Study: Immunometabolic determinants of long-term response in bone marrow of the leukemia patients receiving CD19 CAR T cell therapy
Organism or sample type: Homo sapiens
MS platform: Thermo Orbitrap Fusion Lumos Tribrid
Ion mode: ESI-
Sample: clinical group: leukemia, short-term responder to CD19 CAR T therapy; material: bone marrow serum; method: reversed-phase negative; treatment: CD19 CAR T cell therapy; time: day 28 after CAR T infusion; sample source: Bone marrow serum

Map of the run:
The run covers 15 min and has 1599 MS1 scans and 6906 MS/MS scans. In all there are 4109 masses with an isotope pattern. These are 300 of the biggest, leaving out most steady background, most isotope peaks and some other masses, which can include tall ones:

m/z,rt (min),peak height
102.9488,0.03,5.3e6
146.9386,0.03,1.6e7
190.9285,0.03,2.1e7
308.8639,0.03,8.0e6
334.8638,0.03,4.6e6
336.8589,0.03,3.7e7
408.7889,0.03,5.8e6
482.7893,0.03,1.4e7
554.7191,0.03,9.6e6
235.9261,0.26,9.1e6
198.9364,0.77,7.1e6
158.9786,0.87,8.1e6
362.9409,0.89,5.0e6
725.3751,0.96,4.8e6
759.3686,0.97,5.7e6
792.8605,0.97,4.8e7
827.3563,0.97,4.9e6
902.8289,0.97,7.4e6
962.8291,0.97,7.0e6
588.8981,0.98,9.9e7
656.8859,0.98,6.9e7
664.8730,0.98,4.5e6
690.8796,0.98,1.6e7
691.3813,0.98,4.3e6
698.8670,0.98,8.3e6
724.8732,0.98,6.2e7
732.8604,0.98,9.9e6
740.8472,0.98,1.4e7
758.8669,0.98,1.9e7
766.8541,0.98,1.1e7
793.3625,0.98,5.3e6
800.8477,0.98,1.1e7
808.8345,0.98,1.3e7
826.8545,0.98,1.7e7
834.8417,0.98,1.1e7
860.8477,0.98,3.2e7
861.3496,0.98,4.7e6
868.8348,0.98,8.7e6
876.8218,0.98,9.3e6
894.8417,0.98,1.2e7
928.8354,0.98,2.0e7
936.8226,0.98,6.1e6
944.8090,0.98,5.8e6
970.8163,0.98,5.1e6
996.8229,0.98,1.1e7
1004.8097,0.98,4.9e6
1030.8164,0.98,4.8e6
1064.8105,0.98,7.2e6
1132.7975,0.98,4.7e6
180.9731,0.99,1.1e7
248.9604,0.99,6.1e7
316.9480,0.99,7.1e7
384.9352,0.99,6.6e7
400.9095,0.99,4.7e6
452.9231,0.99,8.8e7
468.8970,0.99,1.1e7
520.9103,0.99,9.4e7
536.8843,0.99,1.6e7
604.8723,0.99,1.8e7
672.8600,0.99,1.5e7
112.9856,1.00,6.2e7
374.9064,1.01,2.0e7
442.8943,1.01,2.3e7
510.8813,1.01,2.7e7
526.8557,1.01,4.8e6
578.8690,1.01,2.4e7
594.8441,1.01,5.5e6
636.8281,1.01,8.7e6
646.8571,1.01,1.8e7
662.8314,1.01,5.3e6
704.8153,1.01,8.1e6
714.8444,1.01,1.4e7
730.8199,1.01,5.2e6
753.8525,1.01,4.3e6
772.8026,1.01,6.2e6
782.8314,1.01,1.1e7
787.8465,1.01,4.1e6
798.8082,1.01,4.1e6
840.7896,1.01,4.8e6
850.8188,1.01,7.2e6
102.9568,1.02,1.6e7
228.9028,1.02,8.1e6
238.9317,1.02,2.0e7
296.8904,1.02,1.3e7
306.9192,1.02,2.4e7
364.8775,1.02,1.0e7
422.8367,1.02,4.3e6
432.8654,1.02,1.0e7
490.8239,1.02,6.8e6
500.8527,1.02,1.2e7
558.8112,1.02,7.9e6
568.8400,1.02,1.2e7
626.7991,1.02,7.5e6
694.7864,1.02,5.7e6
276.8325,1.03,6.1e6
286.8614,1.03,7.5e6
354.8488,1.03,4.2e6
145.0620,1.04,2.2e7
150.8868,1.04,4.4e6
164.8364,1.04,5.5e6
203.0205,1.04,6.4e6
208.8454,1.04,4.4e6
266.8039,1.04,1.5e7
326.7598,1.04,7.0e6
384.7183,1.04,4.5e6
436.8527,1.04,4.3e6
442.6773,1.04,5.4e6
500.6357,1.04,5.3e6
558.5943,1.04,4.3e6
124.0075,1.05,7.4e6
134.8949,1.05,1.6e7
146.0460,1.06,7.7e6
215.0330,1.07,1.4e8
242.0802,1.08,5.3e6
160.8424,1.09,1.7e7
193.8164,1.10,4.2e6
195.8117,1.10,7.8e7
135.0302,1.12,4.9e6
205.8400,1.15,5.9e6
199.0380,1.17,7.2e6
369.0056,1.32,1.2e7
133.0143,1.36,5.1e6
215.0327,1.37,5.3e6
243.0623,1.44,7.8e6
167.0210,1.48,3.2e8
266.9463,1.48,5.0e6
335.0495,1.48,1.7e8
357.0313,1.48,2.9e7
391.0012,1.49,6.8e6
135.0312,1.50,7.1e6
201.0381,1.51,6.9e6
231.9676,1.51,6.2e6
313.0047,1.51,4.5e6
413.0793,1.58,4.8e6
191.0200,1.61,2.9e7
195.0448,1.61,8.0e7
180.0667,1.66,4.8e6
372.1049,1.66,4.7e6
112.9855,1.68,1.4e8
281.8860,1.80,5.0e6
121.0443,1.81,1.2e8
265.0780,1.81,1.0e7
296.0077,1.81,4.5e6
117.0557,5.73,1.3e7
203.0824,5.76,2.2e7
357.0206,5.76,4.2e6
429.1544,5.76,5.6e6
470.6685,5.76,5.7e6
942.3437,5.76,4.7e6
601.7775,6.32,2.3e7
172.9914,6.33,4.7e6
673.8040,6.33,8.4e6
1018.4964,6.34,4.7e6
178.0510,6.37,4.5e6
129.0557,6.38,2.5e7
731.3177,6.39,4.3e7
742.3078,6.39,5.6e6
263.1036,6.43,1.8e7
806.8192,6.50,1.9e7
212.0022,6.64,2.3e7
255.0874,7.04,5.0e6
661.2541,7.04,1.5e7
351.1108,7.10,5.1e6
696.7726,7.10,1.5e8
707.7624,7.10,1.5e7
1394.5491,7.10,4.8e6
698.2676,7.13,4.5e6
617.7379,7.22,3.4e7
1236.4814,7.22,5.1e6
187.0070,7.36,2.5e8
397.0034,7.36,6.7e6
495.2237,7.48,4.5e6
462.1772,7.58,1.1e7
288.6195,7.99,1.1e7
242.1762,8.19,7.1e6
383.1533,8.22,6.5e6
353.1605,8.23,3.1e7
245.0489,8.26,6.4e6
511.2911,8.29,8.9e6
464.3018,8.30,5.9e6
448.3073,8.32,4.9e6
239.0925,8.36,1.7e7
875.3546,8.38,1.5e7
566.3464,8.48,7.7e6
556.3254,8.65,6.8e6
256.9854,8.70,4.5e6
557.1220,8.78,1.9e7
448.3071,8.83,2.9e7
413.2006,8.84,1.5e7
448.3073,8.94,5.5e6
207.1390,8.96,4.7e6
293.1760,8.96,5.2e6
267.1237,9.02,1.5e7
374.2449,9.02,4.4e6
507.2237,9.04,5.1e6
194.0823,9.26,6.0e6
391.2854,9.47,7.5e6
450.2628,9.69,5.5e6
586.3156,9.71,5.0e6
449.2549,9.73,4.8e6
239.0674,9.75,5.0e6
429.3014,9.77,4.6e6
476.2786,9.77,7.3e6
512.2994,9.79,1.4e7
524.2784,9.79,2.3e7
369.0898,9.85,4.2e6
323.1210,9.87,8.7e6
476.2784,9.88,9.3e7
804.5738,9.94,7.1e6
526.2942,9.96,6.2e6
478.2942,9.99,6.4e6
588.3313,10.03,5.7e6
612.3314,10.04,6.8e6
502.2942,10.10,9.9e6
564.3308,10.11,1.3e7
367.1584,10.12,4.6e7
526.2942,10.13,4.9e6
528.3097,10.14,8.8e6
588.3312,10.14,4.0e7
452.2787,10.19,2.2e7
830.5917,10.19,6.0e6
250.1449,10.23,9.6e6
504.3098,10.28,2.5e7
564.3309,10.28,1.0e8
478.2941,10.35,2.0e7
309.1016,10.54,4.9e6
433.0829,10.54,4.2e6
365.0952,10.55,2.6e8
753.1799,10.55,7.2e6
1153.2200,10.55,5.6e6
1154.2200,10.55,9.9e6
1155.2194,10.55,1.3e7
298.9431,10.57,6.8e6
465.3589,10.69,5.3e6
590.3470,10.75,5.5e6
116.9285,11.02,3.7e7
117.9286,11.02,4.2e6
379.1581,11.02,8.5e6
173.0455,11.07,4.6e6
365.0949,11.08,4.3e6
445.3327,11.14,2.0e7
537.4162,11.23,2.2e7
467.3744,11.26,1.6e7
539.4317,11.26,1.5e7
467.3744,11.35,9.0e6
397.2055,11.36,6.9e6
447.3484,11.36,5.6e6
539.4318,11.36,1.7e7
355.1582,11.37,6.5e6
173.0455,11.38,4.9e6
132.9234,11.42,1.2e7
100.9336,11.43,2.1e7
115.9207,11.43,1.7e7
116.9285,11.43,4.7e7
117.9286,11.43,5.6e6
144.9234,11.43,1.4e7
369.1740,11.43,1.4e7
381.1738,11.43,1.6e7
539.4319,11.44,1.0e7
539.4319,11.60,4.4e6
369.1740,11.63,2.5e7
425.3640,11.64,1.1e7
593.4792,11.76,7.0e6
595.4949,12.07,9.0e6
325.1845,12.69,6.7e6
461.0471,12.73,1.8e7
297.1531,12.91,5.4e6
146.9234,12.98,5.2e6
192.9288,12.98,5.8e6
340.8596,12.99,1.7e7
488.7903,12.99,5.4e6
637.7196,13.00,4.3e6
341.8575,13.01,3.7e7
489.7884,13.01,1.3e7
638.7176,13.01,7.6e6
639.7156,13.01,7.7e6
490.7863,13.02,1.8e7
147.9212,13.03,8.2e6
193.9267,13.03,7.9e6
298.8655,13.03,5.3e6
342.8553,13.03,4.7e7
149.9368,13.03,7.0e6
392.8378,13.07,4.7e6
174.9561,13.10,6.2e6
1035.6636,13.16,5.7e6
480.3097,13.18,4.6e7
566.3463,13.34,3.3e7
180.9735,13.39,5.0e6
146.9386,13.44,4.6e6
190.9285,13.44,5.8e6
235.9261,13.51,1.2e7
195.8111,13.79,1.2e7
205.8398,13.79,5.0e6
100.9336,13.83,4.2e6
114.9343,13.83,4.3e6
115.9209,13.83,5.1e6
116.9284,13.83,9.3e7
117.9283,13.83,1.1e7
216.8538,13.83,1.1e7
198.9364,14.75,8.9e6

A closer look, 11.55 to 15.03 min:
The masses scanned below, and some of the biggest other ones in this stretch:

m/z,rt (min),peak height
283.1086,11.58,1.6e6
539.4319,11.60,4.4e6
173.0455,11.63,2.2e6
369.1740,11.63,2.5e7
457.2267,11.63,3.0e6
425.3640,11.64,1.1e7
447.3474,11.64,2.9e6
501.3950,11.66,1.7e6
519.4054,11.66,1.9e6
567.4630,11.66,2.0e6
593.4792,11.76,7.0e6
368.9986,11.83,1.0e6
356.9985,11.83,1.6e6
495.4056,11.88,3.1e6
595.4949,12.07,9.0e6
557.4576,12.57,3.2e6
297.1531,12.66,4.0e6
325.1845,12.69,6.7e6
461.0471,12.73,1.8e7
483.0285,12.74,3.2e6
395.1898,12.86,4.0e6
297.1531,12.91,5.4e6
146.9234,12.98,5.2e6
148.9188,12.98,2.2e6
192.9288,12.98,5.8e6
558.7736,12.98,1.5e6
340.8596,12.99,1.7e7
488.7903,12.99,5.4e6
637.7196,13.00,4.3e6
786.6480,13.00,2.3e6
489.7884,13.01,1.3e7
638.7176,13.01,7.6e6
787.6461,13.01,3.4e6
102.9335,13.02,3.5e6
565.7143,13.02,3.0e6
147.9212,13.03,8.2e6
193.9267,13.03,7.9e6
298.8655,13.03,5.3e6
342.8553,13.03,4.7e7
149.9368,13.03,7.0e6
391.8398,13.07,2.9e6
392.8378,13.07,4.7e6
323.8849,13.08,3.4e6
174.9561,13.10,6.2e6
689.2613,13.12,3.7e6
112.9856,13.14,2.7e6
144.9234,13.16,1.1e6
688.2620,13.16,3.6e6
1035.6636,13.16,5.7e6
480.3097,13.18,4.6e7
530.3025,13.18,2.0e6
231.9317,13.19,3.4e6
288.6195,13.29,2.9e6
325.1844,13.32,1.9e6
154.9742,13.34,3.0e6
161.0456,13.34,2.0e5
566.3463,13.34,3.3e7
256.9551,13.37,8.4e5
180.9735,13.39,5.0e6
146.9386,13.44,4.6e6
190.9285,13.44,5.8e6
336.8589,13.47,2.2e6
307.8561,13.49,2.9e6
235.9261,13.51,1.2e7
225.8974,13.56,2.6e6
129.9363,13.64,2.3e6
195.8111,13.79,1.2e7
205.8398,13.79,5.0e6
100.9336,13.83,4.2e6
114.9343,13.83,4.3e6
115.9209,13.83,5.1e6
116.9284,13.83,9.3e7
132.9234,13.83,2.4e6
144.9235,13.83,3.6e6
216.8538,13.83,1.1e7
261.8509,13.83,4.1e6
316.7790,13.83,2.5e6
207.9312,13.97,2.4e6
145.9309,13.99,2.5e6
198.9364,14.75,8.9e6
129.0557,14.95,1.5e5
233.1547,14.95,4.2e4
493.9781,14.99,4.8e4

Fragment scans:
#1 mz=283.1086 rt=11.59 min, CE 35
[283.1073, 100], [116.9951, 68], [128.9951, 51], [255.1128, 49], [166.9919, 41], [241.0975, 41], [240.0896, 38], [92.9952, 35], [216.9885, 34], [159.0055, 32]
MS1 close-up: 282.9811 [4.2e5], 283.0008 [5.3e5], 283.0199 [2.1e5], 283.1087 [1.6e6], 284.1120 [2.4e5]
Precursor loses CO to 255.1128, C2H2O to 241.0975.

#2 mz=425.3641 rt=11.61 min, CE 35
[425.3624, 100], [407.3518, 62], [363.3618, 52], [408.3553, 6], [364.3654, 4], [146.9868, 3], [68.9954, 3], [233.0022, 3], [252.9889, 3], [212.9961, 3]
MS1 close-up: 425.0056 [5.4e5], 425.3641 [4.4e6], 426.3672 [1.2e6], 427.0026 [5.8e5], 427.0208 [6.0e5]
Likely formula C26H50O4 ([M-H]-, ion C26H49O4-). Estimated probability 0.98.
Chance of each structure for C26H50O4 [M-H]-: 16% Hexacosanedioate, O=C(O)CCCCCCCCCCCCCCCCCCCCCCCCC(=O)O; 84% not listed
Peaks: 363.3618 C25H47O-; 407.3518 C26H47O3-; 425.3624 C26H49O4- precursor

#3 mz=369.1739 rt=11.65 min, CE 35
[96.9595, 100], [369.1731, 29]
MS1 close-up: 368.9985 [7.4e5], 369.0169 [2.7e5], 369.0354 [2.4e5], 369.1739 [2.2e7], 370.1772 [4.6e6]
[M-H]- of C19H30O5S; best candidate, uncertain: epiandrosterone sulfate, CC12CCC3C(CCC4CC(OS(=O)(=O)O)CCC43C)C1CCC2=O. A better scan would help confirm this. Estimated probability 0.60.
Chance of each structure for C19H30O5S [M-H]-: 60% epiandrosterone sulfate, CC12CCC3C(CCC4CC(OS(=O)(=O)O)CCC43C)C1CCC2=O; 6% 4-androsten-3beta,17beta-diol 17-sulfate, CC12CCC(O)C=C1CCC1C2CCC2(C)C(OS(=O)(=O)O)CCC12; 5% CC12CCCCC1=CCC1C2CCC2(C(O)OS(=O)(=O)O)CCCC12; 29% not listed
Peaks: 96.9595 HO4S-; 369.1731 C19H29O5S- precursor

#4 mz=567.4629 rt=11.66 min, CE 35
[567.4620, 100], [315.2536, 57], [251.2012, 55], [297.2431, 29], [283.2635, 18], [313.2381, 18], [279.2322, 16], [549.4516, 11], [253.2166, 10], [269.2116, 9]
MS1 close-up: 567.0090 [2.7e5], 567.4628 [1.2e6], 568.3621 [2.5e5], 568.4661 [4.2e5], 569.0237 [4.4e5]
Likely formula C34H64O6 ([M-H]-, ion C34H63O6-). Estimated probability 0.96.
Peaks: 251.2012 C16H27O2-; 253.2166 C16H29O2-; 269.2116 C16H29O3-; 279.2322 C18H31O2-; 283.2635 C18H35O2-; 567.4620 C34H63O6- precursor

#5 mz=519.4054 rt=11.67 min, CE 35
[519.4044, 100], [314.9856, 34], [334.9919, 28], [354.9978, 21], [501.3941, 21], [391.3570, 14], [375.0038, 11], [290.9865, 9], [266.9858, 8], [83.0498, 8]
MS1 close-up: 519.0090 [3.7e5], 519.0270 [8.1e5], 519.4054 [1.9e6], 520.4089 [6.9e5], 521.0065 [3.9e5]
Ion formula probably C32H55O5-.

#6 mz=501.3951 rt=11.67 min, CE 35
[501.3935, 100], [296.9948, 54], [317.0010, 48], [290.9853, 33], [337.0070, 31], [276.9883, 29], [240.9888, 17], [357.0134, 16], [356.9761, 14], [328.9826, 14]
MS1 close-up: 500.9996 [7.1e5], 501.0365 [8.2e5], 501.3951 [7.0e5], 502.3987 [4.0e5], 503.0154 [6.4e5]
Ion formula probably C32H53O4-. Some main peaks are unassigned, so the spectrum may be mixed. The spectrum may be mixed.

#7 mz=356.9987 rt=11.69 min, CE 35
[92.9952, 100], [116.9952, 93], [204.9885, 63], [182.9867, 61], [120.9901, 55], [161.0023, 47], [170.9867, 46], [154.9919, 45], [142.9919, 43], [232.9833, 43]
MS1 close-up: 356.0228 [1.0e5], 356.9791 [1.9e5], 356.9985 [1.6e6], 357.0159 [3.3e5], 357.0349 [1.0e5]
Unassigned.

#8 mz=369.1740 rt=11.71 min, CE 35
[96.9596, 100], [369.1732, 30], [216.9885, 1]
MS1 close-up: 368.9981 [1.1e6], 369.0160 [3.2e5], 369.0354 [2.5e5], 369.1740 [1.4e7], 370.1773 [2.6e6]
[M-H]- of C19H30O5S, probably epiandrosterone sulfate, CC12CCC3C(CCC4CC(OS(=O)(=O)O)CCC43C)C1CCC2=O. Estimated probability 0.78.
Chance of each structure for C19H30O5S [M-H]-: 78% epiandrosterone sulfate, CC12CCC3C(CCC4CC(OS(=O)(=O)O)CCC43C)C1CCC2=O; 5% 4-androsten-3beta,17beta-diol 17-sulfate, CC12CCC(O)C=C1CCC1C2CCC2(C)C(OS(=O)(=O)O)CCC12; 17% not listed
Peaks: 96.9596 HO4S- hydrogen sulfate; 369.1732 C19H29O5S- precursor

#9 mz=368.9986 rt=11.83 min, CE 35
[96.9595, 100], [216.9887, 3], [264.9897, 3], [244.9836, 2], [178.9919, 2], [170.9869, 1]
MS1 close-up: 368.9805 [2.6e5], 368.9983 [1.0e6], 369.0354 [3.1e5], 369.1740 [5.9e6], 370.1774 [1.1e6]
Candidate ion formulas, none certain: C11H14ClN2O6S2- 0.12. The spectrum may be mixed.

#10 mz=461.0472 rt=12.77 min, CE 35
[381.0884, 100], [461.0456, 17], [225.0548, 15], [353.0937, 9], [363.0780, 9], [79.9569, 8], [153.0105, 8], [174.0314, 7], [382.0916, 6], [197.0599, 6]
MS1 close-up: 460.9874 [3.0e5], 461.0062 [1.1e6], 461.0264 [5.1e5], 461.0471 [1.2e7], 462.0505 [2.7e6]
Candidate ion formulas, none certain: C22H18ClO7S- 0.09. Precursor loses SO3 to 381.0884.

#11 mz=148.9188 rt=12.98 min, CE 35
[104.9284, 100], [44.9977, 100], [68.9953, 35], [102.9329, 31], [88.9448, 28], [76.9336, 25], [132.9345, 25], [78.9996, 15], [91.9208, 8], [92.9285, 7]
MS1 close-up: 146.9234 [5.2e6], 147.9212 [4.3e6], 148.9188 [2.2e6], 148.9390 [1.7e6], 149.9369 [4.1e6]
Reads as inorganic or metal-containing ion. Estimated probability 0.80.

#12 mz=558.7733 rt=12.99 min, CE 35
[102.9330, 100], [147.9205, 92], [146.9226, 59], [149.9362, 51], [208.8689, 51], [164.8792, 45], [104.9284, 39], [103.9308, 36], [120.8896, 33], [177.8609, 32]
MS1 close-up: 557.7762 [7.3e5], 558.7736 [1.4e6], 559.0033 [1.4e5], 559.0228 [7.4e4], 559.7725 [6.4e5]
Reads as inorganic or metal-containing ion. Estimated probability 0.80.

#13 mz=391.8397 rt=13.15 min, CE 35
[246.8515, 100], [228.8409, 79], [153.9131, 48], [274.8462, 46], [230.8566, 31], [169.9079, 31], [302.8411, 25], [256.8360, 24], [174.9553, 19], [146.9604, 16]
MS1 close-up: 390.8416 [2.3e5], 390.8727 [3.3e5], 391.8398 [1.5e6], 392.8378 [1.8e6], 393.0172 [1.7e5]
Reads as inorganic or metal-containing ion. Estimated probability 0.80.

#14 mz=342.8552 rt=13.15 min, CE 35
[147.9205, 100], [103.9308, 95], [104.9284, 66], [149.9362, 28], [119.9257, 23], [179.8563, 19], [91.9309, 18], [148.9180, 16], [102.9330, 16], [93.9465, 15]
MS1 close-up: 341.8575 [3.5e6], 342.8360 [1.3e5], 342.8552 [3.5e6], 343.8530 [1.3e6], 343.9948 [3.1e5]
Reads as inorganic or metal-containing ion. Estimated probability 0.80.

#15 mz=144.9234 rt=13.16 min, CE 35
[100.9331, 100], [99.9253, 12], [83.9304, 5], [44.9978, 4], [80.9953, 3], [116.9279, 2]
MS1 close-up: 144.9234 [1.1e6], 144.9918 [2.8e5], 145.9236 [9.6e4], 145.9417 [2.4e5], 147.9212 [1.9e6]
Reads as inorganic or metal-containing ion. Estimated probability 0.80.

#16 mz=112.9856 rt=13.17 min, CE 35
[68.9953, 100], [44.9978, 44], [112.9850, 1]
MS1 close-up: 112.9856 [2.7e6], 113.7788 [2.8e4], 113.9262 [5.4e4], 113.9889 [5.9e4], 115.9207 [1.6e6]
[M-H]- of C2HF3O2, probably Trifluoroacetic acid, O=C(O)C(F)(F)F. Estimated probability 0.81.
Chance of each structure for C2HF3O2 [M-H]-: 81% Trifluoroacetic acid, O=C(O)C(F)(F)F; 19% not listed
Peaks: 68.9953 CF3-; 112.9850 C2F3O2- precursor

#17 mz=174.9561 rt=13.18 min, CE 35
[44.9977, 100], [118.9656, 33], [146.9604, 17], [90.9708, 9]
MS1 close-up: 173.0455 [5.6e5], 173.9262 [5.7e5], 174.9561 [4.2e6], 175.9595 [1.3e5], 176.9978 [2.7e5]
Reads as inorganic or metal-containing ion. Estimated probability 0.80.

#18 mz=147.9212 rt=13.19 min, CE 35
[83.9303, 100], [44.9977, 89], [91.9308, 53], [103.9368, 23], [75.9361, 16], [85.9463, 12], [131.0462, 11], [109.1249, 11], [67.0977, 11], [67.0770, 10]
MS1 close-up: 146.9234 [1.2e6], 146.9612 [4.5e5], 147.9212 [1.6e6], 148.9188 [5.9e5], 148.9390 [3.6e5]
Reads as inorganic or metal-containing ion. Estimated probability 0.80.

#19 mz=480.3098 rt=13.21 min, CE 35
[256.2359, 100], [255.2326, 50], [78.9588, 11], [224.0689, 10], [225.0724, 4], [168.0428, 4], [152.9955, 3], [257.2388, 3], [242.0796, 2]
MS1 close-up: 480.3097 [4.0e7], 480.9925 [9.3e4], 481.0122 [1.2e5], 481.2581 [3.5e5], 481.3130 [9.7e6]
Ion formula C23H47NO7P-; adduct and structure open. Some main peaks are unassigned, so the spectrum may be mixed.

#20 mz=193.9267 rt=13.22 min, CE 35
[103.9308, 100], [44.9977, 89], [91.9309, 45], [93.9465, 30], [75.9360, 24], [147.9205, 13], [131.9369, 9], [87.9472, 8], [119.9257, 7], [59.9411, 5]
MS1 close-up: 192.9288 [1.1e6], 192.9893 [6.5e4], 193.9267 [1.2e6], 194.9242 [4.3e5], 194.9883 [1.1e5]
Reads as inorganic or metal-containing ion. Estimated probability 0.80.

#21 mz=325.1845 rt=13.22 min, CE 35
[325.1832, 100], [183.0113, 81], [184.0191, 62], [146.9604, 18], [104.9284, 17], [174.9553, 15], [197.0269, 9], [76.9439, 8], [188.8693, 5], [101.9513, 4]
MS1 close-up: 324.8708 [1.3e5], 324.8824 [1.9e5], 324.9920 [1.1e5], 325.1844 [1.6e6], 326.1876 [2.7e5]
Likely formula C18H30O3S ([M-H]-, ion C18H29O3S-). A better scan would help confirm this. Estimated probability 0.92.
Chance of each structure for C18H30O3S [M-H]-: 14% 4-dodecan-2-ylbenzenesulfonic acid, CCCCCCCCCCC(C)c1ccc(S(=O)(=O)O)cc1; 7% 4-dodecan-3-ylbenzenesulfonic acid, CCCCCCCCCC(CC)c1ccc(S(=O)(=O)O)cc1; 79% not listed
Peaks: 183.0113 C8H7O3S-; 184.0191 C8H8O3S-•; 197.0269 C9H9O3S-; 325.1832 C18H29O3S- precursor

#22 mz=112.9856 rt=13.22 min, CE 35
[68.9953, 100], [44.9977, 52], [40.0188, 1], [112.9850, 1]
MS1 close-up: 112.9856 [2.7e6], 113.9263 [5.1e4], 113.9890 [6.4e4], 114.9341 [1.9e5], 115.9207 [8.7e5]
[M-H]- of C2HF3O2, probably Trifluoroacetic acid, O=C(O)C(F)(F)F. Estimated probability 0.81. Likely class: Carboxylic acids and derivatives.
Chance of each structure for C2HF3O2 [M-H]-: 81% Trifluoroacetic acid, O=C(O)C(F)(F)F; 19% not listed
Peaks: 68.9953 CF3-; 112.9850 C2F3O2- precursor

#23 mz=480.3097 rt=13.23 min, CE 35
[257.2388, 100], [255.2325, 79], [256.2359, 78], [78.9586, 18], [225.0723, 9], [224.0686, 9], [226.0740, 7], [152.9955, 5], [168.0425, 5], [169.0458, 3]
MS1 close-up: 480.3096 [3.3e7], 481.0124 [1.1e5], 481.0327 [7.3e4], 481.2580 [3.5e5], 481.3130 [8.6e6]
Likely formula C23H48NO7P ([M-H]-, ion C23H47NO7P-). Estimated probability 0.90. Likely class: Glycerophospholipids.
Chance of each structure for C23H48NO7P [M-H]-: 19% CCCCCCCCCCCCCCCC(=O)OCC(O)COP(=O)(O)OCCN(C)C; 81% not listed
Peaks: 78.9586 O3P-; 152.9955 C3H6O5P-; 168.0425 C4H11NO4P-; 224.0686 C7H15NO5P-; 255.2325 C16H31O2-

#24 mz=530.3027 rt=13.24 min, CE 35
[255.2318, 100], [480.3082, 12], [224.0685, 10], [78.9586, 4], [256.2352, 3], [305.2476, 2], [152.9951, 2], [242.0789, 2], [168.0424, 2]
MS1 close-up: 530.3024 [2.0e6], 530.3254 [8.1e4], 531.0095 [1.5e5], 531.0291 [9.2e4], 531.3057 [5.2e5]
Probably LPC 16:0, C24H50NO7P, as [M+Cl]-. Estimated probability 0.84.
Peaks: 255.2318 C16H31O2-

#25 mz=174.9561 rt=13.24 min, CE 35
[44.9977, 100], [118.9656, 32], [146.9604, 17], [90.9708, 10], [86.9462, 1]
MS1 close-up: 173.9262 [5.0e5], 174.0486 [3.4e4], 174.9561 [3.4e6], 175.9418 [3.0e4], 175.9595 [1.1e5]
Reads as inorganic or metal-containing ion. Estimated probability 0.80.

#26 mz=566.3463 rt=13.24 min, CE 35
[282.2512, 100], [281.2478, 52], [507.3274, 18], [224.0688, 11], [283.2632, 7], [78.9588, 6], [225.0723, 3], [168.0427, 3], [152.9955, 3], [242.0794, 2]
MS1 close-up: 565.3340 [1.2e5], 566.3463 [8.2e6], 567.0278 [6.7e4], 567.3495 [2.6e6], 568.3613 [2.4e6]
Ion formula C27H53NO9P-; adduct and structure open. Some main peaks are unassigned, so the spectrum may be mixed.

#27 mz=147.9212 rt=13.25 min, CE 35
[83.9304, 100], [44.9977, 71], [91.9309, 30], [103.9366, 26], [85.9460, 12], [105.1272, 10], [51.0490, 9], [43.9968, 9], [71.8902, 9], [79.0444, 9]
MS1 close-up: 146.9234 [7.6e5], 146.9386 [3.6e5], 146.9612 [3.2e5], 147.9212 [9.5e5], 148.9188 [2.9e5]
Reads as inorganic or metal-containing ion. Estimated probability 0.80.

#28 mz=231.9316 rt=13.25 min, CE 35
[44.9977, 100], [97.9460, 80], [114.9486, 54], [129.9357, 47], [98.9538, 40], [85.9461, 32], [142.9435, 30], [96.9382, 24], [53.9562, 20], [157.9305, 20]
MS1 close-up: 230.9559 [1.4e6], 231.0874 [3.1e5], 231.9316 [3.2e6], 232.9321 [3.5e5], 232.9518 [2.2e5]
Reads as inorganic or metal-containing ion. Estimated probability 0.80.

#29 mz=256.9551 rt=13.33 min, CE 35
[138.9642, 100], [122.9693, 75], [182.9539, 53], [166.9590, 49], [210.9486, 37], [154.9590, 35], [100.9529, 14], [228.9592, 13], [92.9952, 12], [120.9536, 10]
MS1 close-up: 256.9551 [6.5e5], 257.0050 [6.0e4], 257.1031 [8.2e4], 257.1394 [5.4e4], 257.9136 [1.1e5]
Reads as inorganic or metal-containing ion. Estimated probability 0.80.

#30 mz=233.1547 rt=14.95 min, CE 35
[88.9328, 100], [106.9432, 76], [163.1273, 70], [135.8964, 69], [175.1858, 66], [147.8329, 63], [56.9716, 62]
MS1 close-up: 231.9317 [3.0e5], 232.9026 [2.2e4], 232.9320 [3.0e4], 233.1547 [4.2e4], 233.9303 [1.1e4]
Ion formula probably C15H21O2-. Some main peaks are unassigned, so the spectrum may be mixed. The spectrum may be mixed.

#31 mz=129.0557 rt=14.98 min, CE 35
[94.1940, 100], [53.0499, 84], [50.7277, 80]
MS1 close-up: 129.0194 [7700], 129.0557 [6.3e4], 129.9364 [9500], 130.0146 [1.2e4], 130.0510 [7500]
Ion formula C6H9O3-; adduct and structure open. A better scan would help confirm this. Some main peaks are unassigned, so the spectrum may be mixed.

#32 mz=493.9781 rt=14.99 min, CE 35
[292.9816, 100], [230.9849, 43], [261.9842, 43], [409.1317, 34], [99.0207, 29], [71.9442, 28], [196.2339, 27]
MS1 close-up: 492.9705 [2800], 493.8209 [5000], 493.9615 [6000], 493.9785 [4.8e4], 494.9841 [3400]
Reads as inorganic or metal-containing ion. Estimated probability 0.65.

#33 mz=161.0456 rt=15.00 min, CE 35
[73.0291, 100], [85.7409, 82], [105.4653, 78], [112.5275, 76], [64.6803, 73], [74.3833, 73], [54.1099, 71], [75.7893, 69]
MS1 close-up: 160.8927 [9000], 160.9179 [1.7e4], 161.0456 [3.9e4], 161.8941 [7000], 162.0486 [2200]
Ion formula C6H9O5-; adduct and structure open. A better scan would help confirm this. Some main peaks are unassigned, so the spectrum may be mixed.

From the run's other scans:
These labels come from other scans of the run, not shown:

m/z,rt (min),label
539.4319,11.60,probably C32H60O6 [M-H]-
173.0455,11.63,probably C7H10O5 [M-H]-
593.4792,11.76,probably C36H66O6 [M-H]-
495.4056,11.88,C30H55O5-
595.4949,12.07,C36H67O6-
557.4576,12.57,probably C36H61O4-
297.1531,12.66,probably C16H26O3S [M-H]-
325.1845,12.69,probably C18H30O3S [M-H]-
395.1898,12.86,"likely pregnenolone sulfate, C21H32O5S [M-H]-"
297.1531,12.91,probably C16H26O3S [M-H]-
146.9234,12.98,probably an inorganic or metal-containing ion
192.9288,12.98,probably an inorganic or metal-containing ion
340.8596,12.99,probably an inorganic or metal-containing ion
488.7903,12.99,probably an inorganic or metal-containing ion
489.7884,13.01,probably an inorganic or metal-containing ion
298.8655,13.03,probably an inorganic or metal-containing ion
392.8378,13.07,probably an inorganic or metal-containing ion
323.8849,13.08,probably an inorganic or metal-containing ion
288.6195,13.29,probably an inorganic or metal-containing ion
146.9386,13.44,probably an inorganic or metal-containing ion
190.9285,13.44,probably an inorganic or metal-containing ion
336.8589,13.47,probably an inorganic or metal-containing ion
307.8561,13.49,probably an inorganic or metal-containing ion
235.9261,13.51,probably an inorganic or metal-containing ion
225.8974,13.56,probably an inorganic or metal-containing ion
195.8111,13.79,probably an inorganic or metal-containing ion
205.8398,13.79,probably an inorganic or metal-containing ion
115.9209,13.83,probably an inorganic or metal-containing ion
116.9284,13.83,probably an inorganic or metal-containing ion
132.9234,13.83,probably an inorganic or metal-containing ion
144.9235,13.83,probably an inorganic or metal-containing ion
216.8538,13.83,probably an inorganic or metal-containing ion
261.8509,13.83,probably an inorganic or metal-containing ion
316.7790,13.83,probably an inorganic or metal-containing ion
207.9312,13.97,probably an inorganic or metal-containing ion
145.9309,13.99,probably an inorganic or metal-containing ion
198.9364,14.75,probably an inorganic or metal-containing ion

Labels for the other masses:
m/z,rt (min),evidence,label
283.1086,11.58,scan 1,no label
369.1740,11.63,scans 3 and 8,"likely epiandrosterone sulfate, C19H30O5S [M-H]-"
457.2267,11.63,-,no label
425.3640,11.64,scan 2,probably C26H50O4 [M-H]-
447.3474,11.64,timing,probably [M+Na-2H]- of the molecule that gives 425.3640 (C26H50O4)
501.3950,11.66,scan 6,tentatively C32H53O4- (the spectrum may be mixed)
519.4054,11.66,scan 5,tentatively C32H55O5-
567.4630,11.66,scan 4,probably C34H64O6 [M-H]-
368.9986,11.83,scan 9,no label
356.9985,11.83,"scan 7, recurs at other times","no label (perhaps background, or a peak's tail)"
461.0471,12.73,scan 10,no label
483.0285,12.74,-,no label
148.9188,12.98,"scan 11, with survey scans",probably an isotope peak of 146.9234
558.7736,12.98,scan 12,probably an inorganic or metal-containing ion
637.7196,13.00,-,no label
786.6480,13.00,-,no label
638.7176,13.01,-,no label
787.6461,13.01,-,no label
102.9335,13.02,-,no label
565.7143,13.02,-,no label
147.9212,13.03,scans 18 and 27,probably an inorganic or metal-containing ion
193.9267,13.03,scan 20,probably an inorganic or metal-containing ion
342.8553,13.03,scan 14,probably an inorganic or metal-containing ion
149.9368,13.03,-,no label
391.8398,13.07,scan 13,probably an inorganic or metal-containing ion
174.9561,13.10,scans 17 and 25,probably an inorganic or metal-containing ion
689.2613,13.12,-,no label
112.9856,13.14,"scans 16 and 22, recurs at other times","likely Trifluoroacetic acid, C2HF3O2 [M-H]-, usually a lab contaminant (perhaps background, or a peak's tail)"
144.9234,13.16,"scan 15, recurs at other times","probably an inorganic or metal-containing ion (perhaps background, or a peak's tail)"
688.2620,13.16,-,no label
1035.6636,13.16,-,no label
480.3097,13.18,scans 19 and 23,probably C23H48NO7P [M-H]-
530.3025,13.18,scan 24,"likely LPC 16:0, C24H50NO7P [M+Cl]-"
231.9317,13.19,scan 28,probably an inorganic or metal-containing ion
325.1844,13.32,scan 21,probably C18H30O3S [M-H]-
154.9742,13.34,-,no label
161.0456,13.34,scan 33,probably C6H9O5- (the spectrum may be mixed)
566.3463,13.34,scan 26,probably C27H53NO9P- (the spectrum may be mixed)
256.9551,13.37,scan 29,probably an inorganic or metal-containing ion
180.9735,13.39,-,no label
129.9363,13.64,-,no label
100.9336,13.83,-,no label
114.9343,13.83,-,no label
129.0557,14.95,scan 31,probably C6H9O3- (the spectrum may be mixed)
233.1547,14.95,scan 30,tentatively C15H21O2- (the spectrum may be mixed)
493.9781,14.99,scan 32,probably an inorganic or metal-containing ion

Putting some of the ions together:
- At 11.64 min, 2 masses probably come from one molecule, C26H50O4: 425.3640 [M-H]- and 447.3474 [M+Na-2H]-.